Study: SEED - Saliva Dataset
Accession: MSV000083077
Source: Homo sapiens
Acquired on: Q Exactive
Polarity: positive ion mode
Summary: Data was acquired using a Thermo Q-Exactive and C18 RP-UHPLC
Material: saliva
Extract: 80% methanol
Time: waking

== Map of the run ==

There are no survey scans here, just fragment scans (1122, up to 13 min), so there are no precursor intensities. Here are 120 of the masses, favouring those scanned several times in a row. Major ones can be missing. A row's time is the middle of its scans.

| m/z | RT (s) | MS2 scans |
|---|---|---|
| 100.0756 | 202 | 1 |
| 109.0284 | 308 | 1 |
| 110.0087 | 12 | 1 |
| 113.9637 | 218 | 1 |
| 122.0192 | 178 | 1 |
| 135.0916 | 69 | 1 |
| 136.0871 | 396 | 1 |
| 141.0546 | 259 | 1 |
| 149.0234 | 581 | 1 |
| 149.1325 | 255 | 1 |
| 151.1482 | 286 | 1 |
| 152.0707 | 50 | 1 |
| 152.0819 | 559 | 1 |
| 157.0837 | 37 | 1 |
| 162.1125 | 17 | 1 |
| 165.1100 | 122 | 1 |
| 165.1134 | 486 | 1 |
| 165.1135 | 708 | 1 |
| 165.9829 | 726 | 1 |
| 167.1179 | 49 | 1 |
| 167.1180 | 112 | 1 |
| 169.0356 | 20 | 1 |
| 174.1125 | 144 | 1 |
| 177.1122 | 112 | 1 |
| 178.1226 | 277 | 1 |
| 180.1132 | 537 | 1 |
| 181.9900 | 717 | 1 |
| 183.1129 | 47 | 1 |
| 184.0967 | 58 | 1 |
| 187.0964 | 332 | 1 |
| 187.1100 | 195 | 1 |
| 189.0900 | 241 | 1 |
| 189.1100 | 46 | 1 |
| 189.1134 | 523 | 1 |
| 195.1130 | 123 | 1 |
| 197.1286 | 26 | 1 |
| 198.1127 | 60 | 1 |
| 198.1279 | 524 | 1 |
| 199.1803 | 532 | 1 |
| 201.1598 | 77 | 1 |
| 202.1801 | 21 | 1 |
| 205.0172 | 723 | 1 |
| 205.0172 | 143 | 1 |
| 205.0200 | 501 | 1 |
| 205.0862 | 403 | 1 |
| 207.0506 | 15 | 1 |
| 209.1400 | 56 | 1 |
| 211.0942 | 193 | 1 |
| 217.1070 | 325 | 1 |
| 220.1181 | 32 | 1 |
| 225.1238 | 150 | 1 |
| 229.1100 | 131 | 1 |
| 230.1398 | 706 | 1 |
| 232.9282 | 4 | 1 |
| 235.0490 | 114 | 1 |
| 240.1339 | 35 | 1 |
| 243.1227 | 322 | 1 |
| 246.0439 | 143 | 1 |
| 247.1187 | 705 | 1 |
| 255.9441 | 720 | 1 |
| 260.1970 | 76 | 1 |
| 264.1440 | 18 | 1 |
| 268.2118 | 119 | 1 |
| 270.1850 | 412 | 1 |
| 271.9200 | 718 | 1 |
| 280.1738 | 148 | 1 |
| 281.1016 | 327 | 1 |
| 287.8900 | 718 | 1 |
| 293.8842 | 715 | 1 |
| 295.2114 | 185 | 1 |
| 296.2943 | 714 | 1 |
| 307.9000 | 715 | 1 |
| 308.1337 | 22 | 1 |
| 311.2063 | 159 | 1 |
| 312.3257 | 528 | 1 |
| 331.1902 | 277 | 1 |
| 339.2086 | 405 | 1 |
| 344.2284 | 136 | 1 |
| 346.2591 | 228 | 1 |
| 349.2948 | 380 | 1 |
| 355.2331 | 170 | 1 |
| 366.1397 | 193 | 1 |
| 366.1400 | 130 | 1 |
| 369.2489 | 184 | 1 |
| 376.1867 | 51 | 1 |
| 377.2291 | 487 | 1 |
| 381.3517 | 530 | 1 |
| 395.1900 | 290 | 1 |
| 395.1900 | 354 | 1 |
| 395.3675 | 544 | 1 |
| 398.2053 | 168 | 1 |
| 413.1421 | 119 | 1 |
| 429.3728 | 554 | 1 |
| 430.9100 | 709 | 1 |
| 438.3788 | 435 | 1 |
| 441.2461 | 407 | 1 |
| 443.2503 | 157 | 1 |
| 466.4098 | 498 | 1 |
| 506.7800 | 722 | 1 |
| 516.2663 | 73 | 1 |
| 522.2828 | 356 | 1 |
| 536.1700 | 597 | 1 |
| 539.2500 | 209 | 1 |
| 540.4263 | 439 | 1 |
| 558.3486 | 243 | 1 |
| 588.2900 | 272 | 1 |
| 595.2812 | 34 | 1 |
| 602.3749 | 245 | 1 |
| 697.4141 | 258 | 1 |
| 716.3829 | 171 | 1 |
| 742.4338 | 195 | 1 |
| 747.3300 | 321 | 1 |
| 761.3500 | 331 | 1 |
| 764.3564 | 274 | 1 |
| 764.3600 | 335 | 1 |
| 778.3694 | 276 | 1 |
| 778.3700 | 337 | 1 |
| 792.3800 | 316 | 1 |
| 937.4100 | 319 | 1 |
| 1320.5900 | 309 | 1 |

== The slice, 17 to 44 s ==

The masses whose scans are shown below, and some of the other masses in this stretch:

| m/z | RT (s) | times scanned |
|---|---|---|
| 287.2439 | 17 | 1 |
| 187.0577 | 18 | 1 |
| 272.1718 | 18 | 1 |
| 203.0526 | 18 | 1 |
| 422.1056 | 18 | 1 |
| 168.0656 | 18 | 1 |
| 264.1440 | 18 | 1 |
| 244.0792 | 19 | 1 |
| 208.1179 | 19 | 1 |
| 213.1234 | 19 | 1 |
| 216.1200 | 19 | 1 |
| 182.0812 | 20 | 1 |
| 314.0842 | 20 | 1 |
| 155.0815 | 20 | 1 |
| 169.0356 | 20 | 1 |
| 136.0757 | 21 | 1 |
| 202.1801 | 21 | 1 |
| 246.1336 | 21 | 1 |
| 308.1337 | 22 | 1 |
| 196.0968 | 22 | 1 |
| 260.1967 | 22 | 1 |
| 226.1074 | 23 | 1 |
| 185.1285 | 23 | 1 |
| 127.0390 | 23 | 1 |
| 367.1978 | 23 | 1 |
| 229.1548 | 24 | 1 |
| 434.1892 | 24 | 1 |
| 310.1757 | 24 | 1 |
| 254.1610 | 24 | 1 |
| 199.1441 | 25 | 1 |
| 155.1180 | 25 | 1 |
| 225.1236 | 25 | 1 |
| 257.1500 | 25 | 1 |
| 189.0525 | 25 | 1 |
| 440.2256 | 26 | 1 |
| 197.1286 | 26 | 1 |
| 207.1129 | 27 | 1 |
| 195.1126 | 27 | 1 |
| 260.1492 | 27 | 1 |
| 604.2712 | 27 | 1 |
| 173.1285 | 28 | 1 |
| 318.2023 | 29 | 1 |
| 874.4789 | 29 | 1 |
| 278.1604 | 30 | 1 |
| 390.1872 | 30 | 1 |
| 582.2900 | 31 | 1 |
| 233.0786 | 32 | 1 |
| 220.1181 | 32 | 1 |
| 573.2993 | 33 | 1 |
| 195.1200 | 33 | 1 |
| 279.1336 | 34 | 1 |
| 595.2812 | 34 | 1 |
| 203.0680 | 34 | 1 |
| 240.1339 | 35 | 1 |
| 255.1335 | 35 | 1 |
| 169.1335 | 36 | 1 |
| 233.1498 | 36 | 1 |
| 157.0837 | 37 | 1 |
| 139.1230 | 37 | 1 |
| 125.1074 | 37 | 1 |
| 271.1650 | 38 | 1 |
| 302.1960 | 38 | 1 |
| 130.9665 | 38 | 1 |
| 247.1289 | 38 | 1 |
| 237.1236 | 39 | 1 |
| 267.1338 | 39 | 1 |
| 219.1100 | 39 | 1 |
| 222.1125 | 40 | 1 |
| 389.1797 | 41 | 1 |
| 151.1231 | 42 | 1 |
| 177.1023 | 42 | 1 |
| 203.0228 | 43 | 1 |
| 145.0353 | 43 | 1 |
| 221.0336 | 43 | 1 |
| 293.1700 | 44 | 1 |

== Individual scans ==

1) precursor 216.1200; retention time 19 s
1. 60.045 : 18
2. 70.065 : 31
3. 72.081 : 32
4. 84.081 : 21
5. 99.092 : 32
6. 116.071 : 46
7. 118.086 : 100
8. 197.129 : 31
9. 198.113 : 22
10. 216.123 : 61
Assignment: By mass alone: 118.086 C5H12NO2+, 72.081 C4H10N+, 60.045 C2H6NO+.

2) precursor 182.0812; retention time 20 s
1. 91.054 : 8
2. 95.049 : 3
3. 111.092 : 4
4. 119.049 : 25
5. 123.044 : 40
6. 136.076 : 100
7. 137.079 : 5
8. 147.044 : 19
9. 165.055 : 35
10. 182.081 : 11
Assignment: Putatively Tyrosine (C9H11NO3, [M+H]+): c1cc(CC(N)C(=O)O)ccc1O. (Organic acids and derivatives / Carboxylic acids and derivatives).
Peak assignments:
- 182.081: C9H12NO3+ precursor
- 165.055: C9H9O3+ (NH3 lost)
- 147.044: C9H7O2+ (H2O + NH3 lost)
- 136.076: C8H10NO+ (CH2O2 lost)
- 123.044: C7H7O2+ (C2H5NO lost)
- 119.049: C8H7O+ (CH5NO2 lost)
- 95.049: C6H7O+ (C3H5NO2 lost)
- 91.054: C7H7+ (C2H5NO3 lost)

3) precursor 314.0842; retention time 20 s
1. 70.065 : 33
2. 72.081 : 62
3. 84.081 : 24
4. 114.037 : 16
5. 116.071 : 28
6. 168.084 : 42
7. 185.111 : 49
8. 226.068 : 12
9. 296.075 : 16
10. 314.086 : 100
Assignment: Best ion formula, uncertain: C11H17NNaO8+. This ion alone may not settle the call.
Peak assignments:
- 314.086: C11H17NNaO8+ precursor
- 296.075: C11H15NNaO7+ (H2O lost)
- 226.068: C8H13NNaO5+ (C3H4O3 lost)
- 116.071: C5H10NO2+
- 84.081: C5H10N+
- 72.081: C4H10N+
- 70.065: C4H8N+

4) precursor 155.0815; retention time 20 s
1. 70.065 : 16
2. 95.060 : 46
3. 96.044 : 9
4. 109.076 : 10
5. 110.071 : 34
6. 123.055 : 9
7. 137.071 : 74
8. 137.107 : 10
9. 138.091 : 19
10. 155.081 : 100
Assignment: Likely formula C7H10N2O2 ([M+H]+, ion C7H11N2O2+).
Ranked candidates for C7H10N2O2 [M+H]+:
- 3-(1-methylimidazol-4-yl)propanoic acid, Cn1cnc(CCC(=O)O)c1 (13%)
- something else (87%)
Peak assignments:
- 155.081: C7H11N2O2+ precursor
- 137.071: C7H9N2O+ (H2O lost)
- 123.055: C6H7N2O+ (CH4O lost)
- 109.076: C6H9N2+ (CH2O2 lost)
- 96.044: C5H6NO+ (C2H5NO lost)
- 95.060: C5H7N2+ (C2H4O2 lost)
- 70.065: C4H8N+ (C3H3NO2 lost)

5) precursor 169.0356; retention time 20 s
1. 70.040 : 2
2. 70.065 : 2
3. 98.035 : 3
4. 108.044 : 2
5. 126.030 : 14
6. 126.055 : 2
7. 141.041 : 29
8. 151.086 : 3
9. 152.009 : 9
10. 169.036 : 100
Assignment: C5H4N4O3, [M+H]+: Uric acid or an isomer (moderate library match). [nH]1c(=O)[nH]c(=O)c2[nH]c(=O)[nH]c12.
Peak assignments:
- 169.036: C5H5N4O3+ precursor
- 141.041: C4H5N4O2+ (CO lost)
- 126.030: C4H4N3O2+ (HNCO lost)
- 98.035: C3H4N3O+ (C2HNO2 lost)

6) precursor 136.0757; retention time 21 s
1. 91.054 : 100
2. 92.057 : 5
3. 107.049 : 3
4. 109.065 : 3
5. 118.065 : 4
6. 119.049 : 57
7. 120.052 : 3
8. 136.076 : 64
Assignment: The ion is C8H10NO+. May be an in-source fragment.
Peak assignments:
- 136.076: C8H10NO+ precursor
- 119.049: C8H7O+ (NH3 lost)
- 118.065: C8H8N+ (H2O lost)
- 91.054: C7H7+ (CH3NO lost)

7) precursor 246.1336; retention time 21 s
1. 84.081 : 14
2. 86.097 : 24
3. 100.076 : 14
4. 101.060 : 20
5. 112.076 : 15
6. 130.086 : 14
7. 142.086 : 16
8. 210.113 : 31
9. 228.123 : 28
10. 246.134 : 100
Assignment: The ion is C11H20NO5+.
Peak assignments:
- 246.134: C11H20NO5+ precursor
- 228.123: C11H18NO4+ (H2O lost)
- 210.113: C11H16NO3+ (2 H2O lost)
- 142.086: C7H12NO2+
- 130.086: C6H12NO2+
- 112.076: C6H10NO+
- 101.060: C5H9O2+
- 100.076: C5H10NO+
- 86.097: C5H12N+
- 84.081: C5H10N+

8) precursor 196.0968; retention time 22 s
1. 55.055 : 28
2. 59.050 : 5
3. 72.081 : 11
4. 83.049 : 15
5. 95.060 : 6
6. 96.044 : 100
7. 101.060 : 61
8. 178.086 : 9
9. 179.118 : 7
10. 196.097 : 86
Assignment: The ion is C10H14NO3+.
Peak assignments:
- 196.097: C10H14NO3+ precursor
- 178.086: C10H12NO2+ (H2O lost)
- 101.060: C5H9O2+ (C5H5NO lost)
- 96.044: C5H6NO+
- 83.049: C5H7O+
- 72.081: C4H10N+
- 59.050: C3H7O+
- 55.055: C4H7+

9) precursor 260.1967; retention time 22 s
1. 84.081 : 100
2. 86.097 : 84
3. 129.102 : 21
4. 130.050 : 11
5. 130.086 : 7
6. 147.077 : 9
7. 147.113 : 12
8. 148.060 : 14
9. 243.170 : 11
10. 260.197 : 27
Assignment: Likely formula C12H25N3O3 ([M+H]+, ion C12H26N3O3+). Class: Carboxylic acids and derivatives.
Ranked candidates for C12H25N3O3 [M+H]+:
- isoleucyl-lysine, CCC(C)C(N)C(=O)NC(CCCCN)C(=O)O (17%)
- leucyllysine, CC(C)CC(N)C(=O)NC(CCCCN)C(=O)O (10%)
- H-Lys-Leu-OH, CC(C)CC(NC(=O)C(N)CCCCN)C(=O)O (4%)
- Lysyl-Isoleucine, CCC(C)C(NC(=O)C(N)CCCCN)C(=O)O (4%)
- something else (65%)
Peak assignments:
- 260.197: C12H26N3O3+ precursor
- 243.170: C12H23N2O3+ (NH3 lost)
- 147.113: C6H15N2O2+
- 147.077: C5H11N2O3+
- 130.086: C6H12NO2+
- 130.050: C5H8NO3+
- 129.102: C6H13N2O+
- 86.097: C5H12N+
- 84.081: C5H10N+

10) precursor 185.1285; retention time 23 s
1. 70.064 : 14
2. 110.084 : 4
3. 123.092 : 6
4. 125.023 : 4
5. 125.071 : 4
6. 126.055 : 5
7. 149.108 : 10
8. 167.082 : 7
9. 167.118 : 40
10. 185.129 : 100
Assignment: The ion is C9H17N2O2+.
Peak assignments:
- 185.129: C9H17N2O2+ precursor
- 167.118: C9H15N2O+ (H2O lost)
- 149.108: C9H13N2+ (2 H2O lost)
- 126.055: C6H8NO2+ (C3H9N lost)
- 125.071: C6H9N2O+ (C3H8O lost)
- 123.092: C7H11N2+ (C2H6O2 lost)
- 70.064: C4H8N+

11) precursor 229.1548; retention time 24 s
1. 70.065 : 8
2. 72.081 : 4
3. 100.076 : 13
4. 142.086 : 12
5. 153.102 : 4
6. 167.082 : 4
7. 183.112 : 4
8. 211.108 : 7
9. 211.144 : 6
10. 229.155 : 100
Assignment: The ion is C11H21N2O3+.
Peak assignments:
- 229.155: C11H21N2O3+ precursor
- 211.144: C11H19N2O2+ (H2O lost)
- 183.112: C9H15N2O2+ (C2H6O lost)
- 167.082: C8H11N2O2+
- 153.102: C8H13N2O+ (C3H8O2 lost)
- 142.086: C7H12NO2+ (C4H9NO lost)
- 100.076: C5H10NO+
- 72.081: C4H10N+
- 70.065: C4H8N+

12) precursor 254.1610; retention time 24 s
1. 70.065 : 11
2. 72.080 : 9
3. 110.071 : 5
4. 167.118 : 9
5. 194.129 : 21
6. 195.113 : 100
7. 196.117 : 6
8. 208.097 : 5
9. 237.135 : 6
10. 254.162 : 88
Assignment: The ion is C11H20N5O2+. Class: Carboxylic acids and derivatives.
Peak assignments:
- 254.162: C11H20N5O2+ precursor
- 237.135: C11H17N4O2+ (NH3 lost)
- 195.113: C10H15N2O2+ (CH5N3 lost)
- 194.129: C10H16N3O+ (CH4N2O lost)
- 167.118: C9H15N2O+ (C2H5N3O lost)
- 110.071: C5H8N3+
- 72.080: C4H10N+
- 70.065: C4H8N+

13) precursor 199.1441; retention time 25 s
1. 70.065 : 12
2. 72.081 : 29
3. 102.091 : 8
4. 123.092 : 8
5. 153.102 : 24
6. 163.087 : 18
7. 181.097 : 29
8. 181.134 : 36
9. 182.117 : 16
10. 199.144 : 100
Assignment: The ion is C10H19N2O2+.
Ranked candidates for C10H18N2O2 [M+H]+:
- [5-[(4-aminobutylamino)methyl]furan-2-yl]methanol, NCCCCNCc1ccc(CO)o1 (23%)
- 1,6-diazacyclododecane-7,12-dione, O=C1CCCCC(=O)NCCCCN1 (5%)
- something else (72%)
Peak assignments:
- 199.144: C10H19N2O2+ precursor
- 182.117: C10H16NO2+ (NH3 lost)
- 181.134: C10H17N2O+ (H2O lost)
- 153.102: C8H13N2O+ (C2H6O lost)
- 123.092: C7H11N2+ (C3H8O2 lost)
- 102.091: C5H12NO+ (C5H7NO lost)
- 72.081: C4H10N+
- 70.065: C4H8N+

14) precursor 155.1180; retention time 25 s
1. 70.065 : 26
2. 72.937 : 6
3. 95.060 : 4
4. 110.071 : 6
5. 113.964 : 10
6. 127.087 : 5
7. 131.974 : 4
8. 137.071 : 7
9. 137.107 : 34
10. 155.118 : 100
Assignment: The ion is C8H15N2O+.
Peak assignments:
- 155.118: C8H15N2O+ precursor
- 137.107: C8H13N2+ (H2O lost)
- 127.087: C6H11N2O+ (C2H4 lost)
- 95.060: C5H7N2+ (C3H8O lost)
- 70.065: C4H8N+ (C4H7NO lost)

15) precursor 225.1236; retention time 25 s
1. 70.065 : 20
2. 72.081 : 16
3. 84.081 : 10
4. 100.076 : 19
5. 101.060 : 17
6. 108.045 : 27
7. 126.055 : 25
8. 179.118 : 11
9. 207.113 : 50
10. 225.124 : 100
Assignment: Likely formula C11H16N2O3 ([M+H]+, ion C11H17N2O3+).
Peak assignments:
- 225.124: C11H17N2O3+ precursor
- 207.113: C11H15N2O2+ (H2O lost)
- 179.118: C10H15N2O+ (CH2O2 lost)
- 126.055: C6H8NO2+ (C5H9NO lost)
- 108.045: C6H6NO+
- 101.060: C5H9O2+
- 100.076: C5H10NO+
- 84.081: C5H10N+
- 72.081: C4H10N+
- 70.065: C4H8N+

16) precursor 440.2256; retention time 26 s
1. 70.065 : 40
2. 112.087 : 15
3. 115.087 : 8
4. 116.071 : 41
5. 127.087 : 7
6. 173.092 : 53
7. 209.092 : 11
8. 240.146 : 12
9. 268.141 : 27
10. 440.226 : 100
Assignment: Likely formula C18H29N7O6 ([M+H]+, ion C18H30N7O6+). Class: Polypeptides.
Ranked candidates for C18H29N7O6 [M+H]+:
- N=C(N)NCCCC(NC(=O)C1CCC(=O)N1)C(=O)NCC(=O)N1CCCC1C(=O)O (in silico) (21%)
- something else (79%)
Peak assignments:
- 440.226: C18H30N7O6+ precursor
- 268.141: C11H18N5O3+
- 240.146: C10H18N5O2+
- 209.092: C10H13N2O3+
- 173.092: C7H13N2O3+
- 127.087: C6H11N2O+
- 116.071: C5H10NO2+
- 115.087: C5H11N2O+
- 112.087: C5H10N3+
- 70.065: C4H8N+

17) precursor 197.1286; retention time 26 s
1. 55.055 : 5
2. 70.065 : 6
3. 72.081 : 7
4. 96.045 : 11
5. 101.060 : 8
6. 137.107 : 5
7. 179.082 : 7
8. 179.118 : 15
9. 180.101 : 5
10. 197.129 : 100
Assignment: The ion is C10H17N2O2+. May be an in-source fragment.
Peak assignments:
- 197.129: C10H17N2O2+ precursor
- 179.118: C10H15N2O+ (H2O lost)
- 137.107: C8H13N2+ (C2H4O2 lost)
- 101.060: C5H9O2+ (C5H8N2 lost)
- 96.045: C5H6NO+
- 72.081: C4H10N+
- 70.065: C4H8N+
- 55.055: C4H7+

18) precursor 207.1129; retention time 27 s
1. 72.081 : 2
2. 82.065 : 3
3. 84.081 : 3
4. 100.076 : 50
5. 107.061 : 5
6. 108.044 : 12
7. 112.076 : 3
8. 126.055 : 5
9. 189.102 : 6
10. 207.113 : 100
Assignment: Comes out with scan 15, and together they fit one molecule, C11H16N2O3, as [M+H]+ there and [M+H-H2O]+ here. The ion is then C11H15N2O2+.
Peak assignments:
- 207.113: C11H15N2O2+ precursor
- 189.102: C11H13N2O+ (H2O lost)
- 126.055: C6H8NO2+ (C5H7N lost)
- 112.076: C6H10NO+ (C5H5NO lost)
- 108.044: C6H6NO+ (C5H9NO lost)
- 107.061: C6H7N2+
- 100.076: C5H10NO+
- 84.081: C5H10N+
- 82.065: C5H8N+

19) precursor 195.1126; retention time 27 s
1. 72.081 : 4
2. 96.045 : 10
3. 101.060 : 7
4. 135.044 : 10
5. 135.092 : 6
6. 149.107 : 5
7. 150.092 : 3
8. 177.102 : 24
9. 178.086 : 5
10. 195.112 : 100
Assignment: The ion is C10H15N2O2+.
Peak assignments:
- 195.112: C10H15N2O2+ precursor
- 178.086: C10H12NO2+ (NH3 lost)
- 177.102: C10H13N2O+ (H2O lost)
- 150.092: C9H12NO+ (CH3NO lost)
- 149.107: C9H13N2+ (CH2O2 lost)
- 135.092: C8H11N2+ (C2H4O2 lost)
- 135.044: C8H7O2+ (C2H8N2 lost)
- 101.060: C5H9O2+ (C5H6N2 lost)
- 96.045: C5H6NO+ (C5H9NO lost)
- 72.081: C4H10N+

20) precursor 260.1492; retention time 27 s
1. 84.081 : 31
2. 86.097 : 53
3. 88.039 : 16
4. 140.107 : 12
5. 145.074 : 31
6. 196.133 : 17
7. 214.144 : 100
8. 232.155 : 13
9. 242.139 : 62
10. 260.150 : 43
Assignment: The ion is C12H22NO5+. Class: Carboxylic acids and derivatives.
Peak assignments:
- 260.150: C12H22NO5+ precursor
- 242.139: C12H20NO4+ (H2O lost)
- 232.155: C11H22NO4+ (CO lost)
- 214.144: C11H20NO3+ (CH2O2 lost)
- 196.133: C11H18NO2+ (CH2O2 + H2O lost)
- 140.107: C8H14NO+
- 88.039: C3H6NO2+
- 86.097: C5H12N+
- 84.081: C5H10N+

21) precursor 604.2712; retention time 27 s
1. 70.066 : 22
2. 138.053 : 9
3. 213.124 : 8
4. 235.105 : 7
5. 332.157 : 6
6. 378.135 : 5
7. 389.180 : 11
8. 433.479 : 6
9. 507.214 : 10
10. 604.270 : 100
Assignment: Likely formula C25H39N7O9 ([M+Na]+, ion C25H39N7NaO9+). Class: Polypeptides. This ion alone may not settle the call.
Peak assignments:
- 604.270: C25H39N7NaO9+ precursor
- 332.157: C12H22N5O6+
- 235.105: C10H16N2NaO3+
- 213.124: C10H17N2O3+
- 70.066: C4H8N+

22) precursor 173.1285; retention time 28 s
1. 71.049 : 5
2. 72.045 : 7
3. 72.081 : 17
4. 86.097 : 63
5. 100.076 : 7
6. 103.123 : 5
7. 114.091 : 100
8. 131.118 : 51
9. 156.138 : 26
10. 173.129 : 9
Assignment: [M+H]+, C8H16N2O2, CC(=O)NCCCCNC(C)=O, N-(4-acetamidobutyl)acetamide [level 2]. Class: Organic acids and derivatives > Carboxylic acids and derivatives.
Peak assignments:
- 173.129: C8H17N2O2+ precursor
- 131.118: C6H15N2O+ (C2H2O lost)
- 114.091: C6H12NO+ (piece *CCCCNC(C)=O)
- 103.123: C5H15N2+ (C3H2O2 lost)
- 100.076: C5H10NO+ (piece *CCCNC(C)=O)
- 86.097: C5H12N+ (C3H5NO2 lost)
- 72.081: C4H10N+
- 72.045: C3H6NO+
- 71.049: C4H7O+

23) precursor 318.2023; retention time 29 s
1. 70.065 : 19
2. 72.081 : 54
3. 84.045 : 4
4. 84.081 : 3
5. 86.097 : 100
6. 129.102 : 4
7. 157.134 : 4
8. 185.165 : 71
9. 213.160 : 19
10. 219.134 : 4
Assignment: Likely formula C14H27N3O5 ([M+H]+, ion C14H28N3O5+).
Ranked candidates for C14H27N3O5 [M+H]+:
- Val-Ile-Ser, CCC(C)C(NC(=O)C(N)C(C)C)C(=O)NC(CO)C(=O)O (13%)
- Val-Leu-Ser, CC(C)CC(NC(=O)C(N)C(C)C)C(=O)NC(CO)C(=O)O (6%)
- Ile-Val-Ser, CCC(C)C(N)C(=O)NC(C(=O)NC(CO)C(=O)O)C(C)C (6%)
- Leu-Val-Ser, CC(C)CC(N)C(=O)NC(C(=O)NC(CO)C(=O)O)C(C)C (3%)
- something else (72%)
Peak assignments:
- 219.134: C9H19N2O4+ (C5H9NO lost)
- 213.160: C11H21N2O2+
- 185.165: C10H21N2O+
- 157.134: C8H17N2O+
- 86.097: C5H12N+
- 72.081: C4H10N+
- 70.065: C4H8N+

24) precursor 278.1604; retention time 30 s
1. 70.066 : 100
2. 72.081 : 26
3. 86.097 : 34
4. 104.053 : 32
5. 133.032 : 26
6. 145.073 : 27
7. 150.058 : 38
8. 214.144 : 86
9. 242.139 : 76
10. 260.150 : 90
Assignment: Best ion formula, uncertain: C12H24NO6+.
Peak assignments:
- 260.150: C12H22NO5+ (H2O lost)
- 242.139: C12H20NO4+ (2 H2O lost)
- 214.144: C11H20NO3+ (CH2O2 + H2O lost)
- 86.097: C5H12N+
- 72.081: C4H10N+
- 70.066: C4H8N+

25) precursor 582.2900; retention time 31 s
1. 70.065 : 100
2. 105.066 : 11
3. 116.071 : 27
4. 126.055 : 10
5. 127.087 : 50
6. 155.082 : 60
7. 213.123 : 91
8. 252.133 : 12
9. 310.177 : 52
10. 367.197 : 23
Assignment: Comes out with scan 21, and the two masses fit one molecule, C25H39N7O9, as [M+Na]+ there and [M+H]+ here. So this ion is probably C25H40N7O9+.
Ranked candidates for C25H39N7O9 [M+H]+:
- NC(=O)CCC(NC(=O)C(N)CO)C(=O)NCC(=O)N1CCCC1C(=O)N1CCCC1C(=O)N1CCCC1C(=O)O (in silico) (21%)
- something else (79%)
Peak assignments:
- 310.177: C15H24N3O4+
- 252.133: C10H16N6O2+•
- 213.123: C10H17N2O3+
- 155.082: C7H11N2O2+
- 127.087: C6H11N2O+
- 126.055: C6H8NO2+
- 116.071: C5H10NO2+
- 105.066: C3H9N2O2+
- 70.065: C4H8N+

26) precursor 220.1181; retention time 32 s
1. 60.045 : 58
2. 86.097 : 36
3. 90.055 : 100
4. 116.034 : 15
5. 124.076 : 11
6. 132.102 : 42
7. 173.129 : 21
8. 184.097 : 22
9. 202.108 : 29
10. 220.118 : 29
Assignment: Level 3: C9H17NO5 | [M+H]+ | pantothenic acid or isomer | CC(C)(CO)C(O)C(=O)NCCC(=O)O. (Organic oxygen compounds > Organooxygen compounds).
Peak assignments:
- 220.118: C9H18NO5+ precursor
- 202.108: C9H16NO4+ (H2O lost)
- 184.097: C9H14NO3+ (2 H2O lost)
- 124.076: C7H10NO+
- 116.034: C4H6NO3+
- 90.055: C3H8NO2+
- 86.097: C5H12N+

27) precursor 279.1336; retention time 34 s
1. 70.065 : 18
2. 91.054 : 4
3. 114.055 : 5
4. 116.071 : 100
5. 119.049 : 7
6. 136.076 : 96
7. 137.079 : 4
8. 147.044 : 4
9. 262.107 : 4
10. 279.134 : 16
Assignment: [M+H]+, C14H18N2O4, NC(Cc1ccc(O)cc1)C(=O)N1CCCC1C(=O)O, tyrosyl-proline [level 2]. Compound class: Organic acids and derivatives / Carboxylic acids and derivatives.
Peak assignments:
- 279.134: C14H19N2O4+ precursor
- 262.107: C14H16NO4+ (NH3 lost)
- 147.044: C9H7O2+
- 136.076: C8H10NO+ tyrosine immonium
- 119.049: C8H7O+
- 116.071: C5H10NO2+ (piece *N1CCCC1C(=O)O)
- 114.055: C5H8NO2+ (piece *N1CCCC1C(=O)O)
- 91.054: C7H7+ benzyl/tropylium
- 70.065: C4H8N+ pyrrolinium (proline/pyrrolidine immonium)

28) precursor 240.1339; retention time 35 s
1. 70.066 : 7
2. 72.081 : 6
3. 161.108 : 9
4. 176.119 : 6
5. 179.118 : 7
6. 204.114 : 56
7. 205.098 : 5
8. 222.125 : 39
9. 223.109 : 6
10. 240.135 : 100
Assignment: Likely formula C11H17N3O3 ([M+H]+, ion C11H18N3O3+).
Peak assignments:
- 240.135: C11H18N3O3+ precursor
- 223.109: C11H15N2O3+ (NH3 lost)
- 205.098: C11H13N2O2+ (H2O + NH3 lost)
- 204.114: C11H14N3O+ (2 H2O lost)
- 179.118: C10H15N2O+ (CH3NO2 lost)
- 176.119: C10H14N3+ (CH2O2 + H2O lost)
- 161.108: C10H13N2+ (CH5NO3 lost)
- 72.081: C4H10N+
- 70.066: C4H8N+

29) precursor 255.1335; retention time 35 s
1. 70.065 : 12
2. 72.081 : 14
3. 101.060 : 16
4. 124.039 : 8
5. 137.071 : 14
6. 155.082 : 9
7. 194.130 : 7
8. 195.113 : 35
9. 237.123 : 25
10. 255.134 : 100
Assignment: The ion is C12H19N2O4+.
Peak assignments:
- 255.134: C12H19N2O4+ precursor
- 237.123: C12H17N2O3+ (H2O lost)
- 195.113: C10H15N2O2+ (C2H4O2 lost)
- 155.082: C7H11N2O2+
- 137.071: C7H9N2O+
- 124.039: C6H6NO2+
- 101.060: C5H9O2+
- 72.081: C4H10N+
- 70.065: C4H8N+

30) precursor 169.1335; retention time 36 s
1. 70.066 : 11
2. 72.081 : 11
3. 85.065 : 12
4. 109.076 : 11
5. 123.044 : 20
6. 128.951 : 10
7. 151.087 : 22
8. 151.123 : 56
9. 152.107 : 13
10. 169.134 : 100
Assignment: The ion is C9H17N2O+.
Peak assignments:
- 169.134: C9H17N2O+ precursor
- 152.107: C9H14NO+ (NH3 lost)
- 151.123: C9H15N2+ (H2O lost)
- 109.076: C6H9N2+ (C3H8O lost)
- 85.065: C5H9O+ (C4H8N2 lost)
- 72.081: C4H10N+ (C5H7NO lost)
- 70.066: C4H8N+ (C5H9NO lost)

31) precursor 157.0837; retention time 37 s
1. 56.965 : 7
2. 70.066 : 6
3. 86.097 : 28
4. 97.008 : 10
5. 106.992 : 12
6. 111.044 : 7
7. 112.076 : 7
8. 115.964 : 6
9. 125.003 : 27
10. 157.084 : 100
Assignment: By mass alone: 112.076 C6H10NO+, 111.044 C6H7O2+.

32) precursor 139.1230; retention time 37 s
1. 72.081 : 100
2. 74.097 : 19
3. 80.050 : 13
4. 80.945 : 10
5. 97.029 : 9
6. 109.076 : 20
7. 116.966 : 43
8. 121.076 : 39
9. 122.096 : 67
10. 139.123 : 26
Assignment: The ion is C8H15N2+.
Peak assignments:
- 139.123: C8H15N2+ precursor
- 122.096: C8H12N+ (NH3 lost)
- 109.076: C6H9N2+ (C2H6 lost)
- 80.050: C5H6N+ (C3H9N lost)
- 74.097: C4H12N+ (C4H3N lost)
- 72.081: C4H10N+ (C4H5N lost)

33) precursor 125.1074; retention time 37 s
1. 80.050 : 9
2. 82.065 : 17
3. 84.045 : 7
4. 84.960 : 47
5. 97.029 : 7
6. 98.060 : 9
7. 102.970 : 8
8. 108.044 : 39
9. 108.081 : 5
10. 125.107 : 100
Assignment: The ion is C7H13N2+. This scan alone may not settle the call.

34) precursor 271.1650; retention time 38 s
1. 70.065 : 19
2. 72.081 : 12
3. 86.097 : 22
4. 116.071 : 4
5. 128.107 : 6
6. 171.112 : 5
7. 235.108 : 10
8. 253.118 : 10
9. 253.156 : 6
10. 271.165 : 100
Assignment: Likely formula C13H22N2O4 ([M+H]+, ion C13H23N2O4+).
Ranked candidates for C13H22N2O4 [M+H]+:
- CC(=O)NC(CC(C)C)C(=O)N1CCCC1C(=O)O (16%)
- CCC1C(=O)OCC(=O)NC(CC(C)C)C(=O)N1C (in silico) (3%)
- something else (81%)
Peak assignments:
- 271.165: C13H23N2O4+ precursor
- 171.112: C8H15N2O2+
- 128.107: C7H14NO+
- 116.071: C5H10NO2+
- 86.097: C5H12N+
- 72.081: C4H10N+
- 70.065: C4H8N+

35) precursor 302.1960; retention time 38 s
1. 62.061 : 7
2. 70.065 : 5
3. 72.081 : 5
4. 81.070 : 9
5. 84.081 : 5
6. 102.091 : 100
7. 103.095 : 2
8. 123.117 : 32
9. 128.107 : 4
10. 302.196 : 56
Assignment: [M+H]+ of C15H27NO5; best candidate, uncertain: CC1(C)CC(OC(=O)CCC(=O)O)CC(C)(C)N1CCO.
Ranked candidates for C15H27NO5 [M+H]+:
- CC1(C)CC(OC(=O)CCC(=O)O)CC(C)(C)N1CCO (65%)
- CC1(C)CC(O)CC(C)(C)N1CCOC(=O)CCC(=O)O (5%)
- CCON1C(C)(C)CC(OC(=O)CCC(=O)O)CC1(C)C (4%)
- CC(O)N1C(C)(C)CC(OC(=O)CCC(=O)O)CC1(C)C (3%)
- something else (23%)
Peak assignments:
- 302.196: C15H28NO5+ precursor
- 123.117: C9H15+
- 102.091: C5H12NO+
- 84.081: C5H10N+
- 81.070: C6H9+
- 72.081: C4H10N+
- 70.065: C4H8N+
- 62.061: C2H8NO+

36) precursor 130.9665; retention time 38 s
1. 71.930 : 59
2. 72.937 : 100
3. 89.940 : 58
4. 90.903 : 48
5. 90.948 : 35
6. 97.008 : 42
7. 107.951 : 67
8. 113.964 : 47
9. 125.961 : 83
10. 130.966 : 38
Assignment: Probably not a sample metabolite as such: iron adduct ion, FeC2H5NO2+.

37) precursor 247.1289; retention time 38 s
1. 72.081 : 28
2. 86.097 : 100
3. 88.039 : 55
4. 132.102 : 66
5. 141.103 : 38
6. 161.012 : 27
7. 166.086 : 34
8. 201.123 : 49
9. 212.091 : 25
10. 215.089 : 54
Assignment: Likely formula C10H18N2O5 ([M+H]+, ion C10H19N2O5+). Class: Carboxylic acids and derivatives.
Ranked candidates for C10H18N2O5 [M+H]+:
- Asp-Ile, CCC(C)C(NC(=O)C(N)CC(=O)O)C(=O)O (16%)
- aspartylleucine, CC(C)CC(NC(=O)C(N)CC(=O)O)C(=O)O (10%)
- something else (74%)
Peak assignments:
- 212.091: C10H14NO4+ (H2O + NH3 lost)
- 201.123: C9H17N2O3+ (CH2O2 lost)
- 166.086: C9H12NO2+
- 141.103: C7H13N2O+
- 132.102: C6H14NO2+
- 88.039: C3H6NO2+
- 86.097: C5H12N+
- 72.081: C4H10N+

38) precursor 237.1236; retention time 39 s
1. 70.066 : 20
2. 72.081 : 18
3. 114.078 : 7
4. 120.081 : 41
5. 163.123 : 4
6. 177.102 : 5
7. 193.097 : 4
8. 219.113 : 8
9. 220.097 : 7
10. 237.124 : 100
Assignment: The ion is C12H17N2O3+.
Peak assignments:
- 237.124: C12H17N2O3+ precursor
- 220.097: C12H14NO3+ (NH3 lost)
- 219.113: C12H15N2O2+ (H2O lost)
- 193.097: C10H13N2O2+ (C2H4O lost)
- 177.102: C10H13N2O+ (C2H4O2 lost)
- 163.123: C10H15N2+ (C2H2O3 lost)
- 120.081: C8H10N+
- 72.081: C4H10N+
- 70.066: C4H8N+

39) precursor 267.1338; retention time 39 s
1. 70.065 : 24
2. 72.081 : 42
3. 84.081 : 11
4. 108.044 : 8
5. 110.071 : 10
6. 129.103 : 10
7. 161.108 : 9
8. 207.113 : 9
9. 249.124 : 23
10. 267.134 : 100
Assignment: Likely formula C13H18N2O4 ([M+H]+, ion C13H19N2O4+).
Peak assignments:
- 267.134: C13H19N2O4+ precursor
- 249.124: C13H17N2O3+ (H2O lost)
- 207.113: C11H15N2O2+ (C2H4O2 lost)
- 161.108: C10H13N2+
- 129.103: C6H13N2O+
- 108.044: C6H6NO+
- 84.081: C5H10N+
- 72.081: C4H10N+
- 70.065: C4H8N+

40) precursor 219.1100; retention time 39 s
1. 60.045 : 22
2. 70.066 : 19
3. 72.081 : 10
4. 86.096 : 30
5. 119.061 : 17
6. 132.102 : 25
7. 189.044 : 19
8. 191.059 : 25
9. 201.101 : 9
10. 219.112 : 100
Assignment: Likely formula C12H14N2O2 ([M+H]+, ion C12H15N2O2+).

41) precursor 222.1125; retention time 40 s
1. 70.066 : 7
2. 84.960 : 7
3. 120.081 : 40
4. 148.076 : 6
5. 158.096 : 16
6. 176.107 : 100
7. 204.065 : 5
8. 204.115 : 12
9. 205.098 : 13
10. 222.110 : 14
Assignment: Likely formula C12H15NO3 ([M+H]+, ion C12H16NO3+). Class: Carboxylic acids and derivatives.
Peak assignments:
- 222.110: C12H16NO3+ precursor
- 176.107: C11H14NO+ (CH2O2 lost)
- 158.096: C11H12N+ (CH2O2 + H2O lost)
- 148.076: C9H10NO+ (C3H6O2 lost)
- 120.081: C8H10N+
- 70.066: C4H8N+

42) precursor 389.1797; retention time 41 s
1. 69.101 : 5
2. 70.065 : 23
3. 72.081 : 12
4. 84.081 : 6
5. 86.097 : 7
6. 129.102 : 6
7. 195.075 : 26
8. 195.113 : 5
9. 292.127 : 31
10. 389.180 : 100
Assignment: Tentatively NCC(=O)N1CCCC1C(=O)N1CCCC1C(=O)N1CCCC1C(=O)O or a related isomer (C17H26N4O5, [M+Na]+). Class: Polypeptides.
Peak assignments:
- 389.180: C17H26N4NaO5+ precursor
- 292.127: C12H19N3NaO4+ (C5H7NO lost)
- 195.113: C10H15N2O2+
- 195.075: C7H12N2NaO3+
- 129.102: C6H13N2O+
- 86.097: C5H12N+
- 84.081: C5H10N+
- 72.081: C4H10N+
- 70.065: C4H8N+

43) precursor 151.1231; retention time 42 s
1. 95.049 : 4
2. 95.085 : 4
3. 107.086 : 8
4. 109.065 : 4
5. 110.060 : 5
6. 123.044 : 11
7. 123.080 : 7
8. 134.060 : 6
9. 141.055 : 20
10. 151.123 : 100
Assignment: Best ion formula, uncertain: C9H15N2+. This scan alone may not settle the call.

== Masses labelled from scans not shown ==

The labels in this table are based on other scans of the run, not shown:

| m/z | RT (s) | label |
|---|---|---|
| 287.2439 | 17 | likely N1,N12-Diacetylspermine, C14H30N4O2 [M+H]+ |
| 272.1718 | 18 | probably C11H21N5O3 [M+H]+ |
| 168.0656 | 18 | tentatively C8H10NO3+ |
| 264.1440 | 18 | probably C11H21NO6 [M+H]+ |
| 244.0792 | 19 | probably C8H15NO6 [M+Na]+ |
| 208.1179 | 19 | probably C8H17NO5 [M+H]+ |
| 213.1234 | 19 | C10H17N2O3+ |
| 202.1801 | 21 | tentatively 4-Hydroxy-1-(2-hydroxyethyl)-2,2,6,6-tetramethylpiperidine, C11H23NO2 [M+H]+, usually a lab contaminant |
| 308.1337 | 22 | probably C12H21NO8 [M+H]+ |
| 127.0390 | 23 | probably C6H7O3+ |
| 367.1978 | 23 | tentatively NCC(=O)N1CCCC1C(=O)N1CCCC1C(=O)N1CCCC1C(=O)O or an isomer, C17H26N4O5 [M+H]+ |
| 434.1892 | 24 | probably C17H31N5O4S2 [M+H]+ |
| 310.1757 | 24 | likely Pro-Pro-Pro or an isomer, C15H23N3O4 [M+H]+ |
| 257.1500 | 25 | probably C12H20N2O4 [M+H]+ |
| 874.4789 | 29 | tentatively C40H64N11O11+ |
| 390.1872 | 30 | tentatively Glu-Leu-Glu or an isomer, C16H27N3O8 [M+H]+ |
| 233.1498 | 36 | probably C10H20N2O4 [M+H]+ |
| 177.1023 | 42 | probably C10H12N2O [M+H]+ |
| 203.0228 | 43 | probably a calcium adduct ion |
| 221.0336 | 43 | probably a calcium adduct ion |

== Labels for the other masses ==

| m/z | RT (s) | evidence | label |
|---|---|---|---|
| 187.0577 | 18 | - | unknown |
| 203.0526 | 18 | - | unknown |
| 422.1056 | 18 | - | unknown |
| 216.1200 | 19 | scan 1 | unknown |
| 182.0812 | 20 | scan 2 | putatively Tyrosine, C9H11NO3 [M+H]+ |
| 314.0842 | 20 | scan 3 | tentatively C11H17NNaO8+ |
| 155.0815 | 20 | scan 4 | probably C7H10N2O2 [M+H]+ |
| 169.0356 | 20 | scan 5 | tentatively Uric acid or an isomer, C5H4N4O3 [M+H]+ |
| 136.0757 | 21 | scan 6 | C8H10NO+ |
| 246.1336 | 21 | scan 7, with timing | probably [M+H-H2O]+ of the molecule that gives 264.1440 (C11H21NO6) |
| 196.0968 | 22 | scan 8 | C10H14NO3+ |
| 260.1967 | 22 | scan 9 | probably C12H25N3O3 [M+H]+ |
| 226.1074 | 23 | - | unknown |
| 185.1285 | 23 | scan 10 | C9H17N2O2+ |
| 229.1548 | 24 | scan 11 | C11H21N2O3+ |
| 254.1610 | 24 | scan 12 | C11H20N5O2+ |
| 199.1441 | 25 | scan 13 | C10H19N2O2+ |
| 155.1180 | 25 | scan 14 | C8H15N2O+ |
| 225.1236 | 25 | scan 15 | probably C11H16N2O3 [M+H]+ |
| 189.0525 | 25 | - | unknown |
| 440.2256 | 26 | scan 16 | probably C18H29N7O6 [M+H]+ |
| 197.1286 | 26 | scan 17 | C10H17N2O2+ |
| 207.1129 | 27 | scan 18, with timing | probably [M+H-H2O]+ of the molecule that gives 225.1236 (C11H16N2O3) |
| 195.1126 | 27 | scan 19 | C10H15N2O2+ |
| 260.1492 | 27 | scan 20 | C12H22NO5+ |
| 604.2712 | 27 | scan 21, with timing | probably [M+Na]+ of the molecule that gives 582.2900 (C25H39N7O9) |
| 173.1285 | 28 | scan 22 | putatively N-(4-acetamidobutyl)acetamide, C8H16N2O2 [M+H]+ |
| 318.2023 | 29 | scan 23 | probably C14H27N3O5 [M+H]+ |
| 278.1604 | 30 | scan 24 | tentatively C12H24NO6+ |
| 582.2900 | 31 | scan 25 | probably C25H39N7O9 [M+H]+ |
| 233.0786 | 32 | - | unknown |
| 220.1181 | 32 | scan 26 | tentatively pantothenic acid or an isomer, C9H17NO5 [M+H]+ |
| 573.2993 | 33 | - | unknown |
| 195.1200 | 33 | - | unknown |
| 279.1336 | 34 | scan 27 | putatively tyrosyl-proline, C14H18N2O4 [M+H]+ |
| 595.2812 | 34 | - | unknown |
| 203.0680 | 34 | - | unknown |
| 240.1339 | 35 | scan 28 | probably C11H17N3O3 [M+H]+ |
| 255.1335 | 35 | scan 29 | C12H19N2O4+ |
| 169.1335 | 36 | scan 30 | C9H17N2O+ |
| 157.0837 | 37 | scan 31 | unknown |
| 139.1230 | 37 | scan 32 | C8H15N2+ |
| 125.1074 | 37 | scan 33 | probably C7H13N2+ |
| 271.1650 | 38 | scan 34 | probably C13H22N2O4 [M+H]+ |
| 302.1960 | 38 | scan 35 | tentatively CC1(C)CC(OC(=O)CCC(=O)O)CC(C)(C)N1CCO, C15H27NO5 [M+H]+, usually a lab contaminant |
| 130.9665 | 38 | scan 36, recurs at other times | probably an iron adduct ion (perhaps background, or a peak's tail) |
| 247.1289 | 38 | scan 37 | probably C10H18N2O5 [M+H]+ |
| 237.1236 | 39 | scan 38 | C12H17N2O3+ |
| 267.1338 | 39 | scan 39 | probably C13H18N2O4 [M+H]+ |
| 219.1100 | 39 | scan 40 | probably C12H14N2O2 [M+H]+ |
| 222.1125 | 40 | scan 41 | probably C12H15NO3 [M+H]+ |
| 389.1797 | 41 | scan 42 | tentatively NCC(=O)N1CCCC1C(=O)N1CCCC1C(=O)N1CCCC1C(=O)O or an isomer, C17H26N4O5 [M+Na]+ |
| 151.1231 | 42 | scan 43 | tentatively C9H15N2+ |
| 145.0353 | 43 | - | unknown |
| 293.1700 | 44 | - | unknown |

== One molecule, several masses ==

- At 18 s, 2 masses probably come from one molecule, C11H21NO6: 264.1440 [M+H]+ and 246.1336 [M+H-H2O]+.
- At 25 s, 2 masses probably come from one molecule, C11H16N2O3: 225.1236 [M+H]+ and 207.1129 [M+H-H2O]+.
- At 31 s, 2 masses probably come from one molecule, C25H39N7O9: 582.2900 [M+H]+ and 604.2712 [M+Na]+.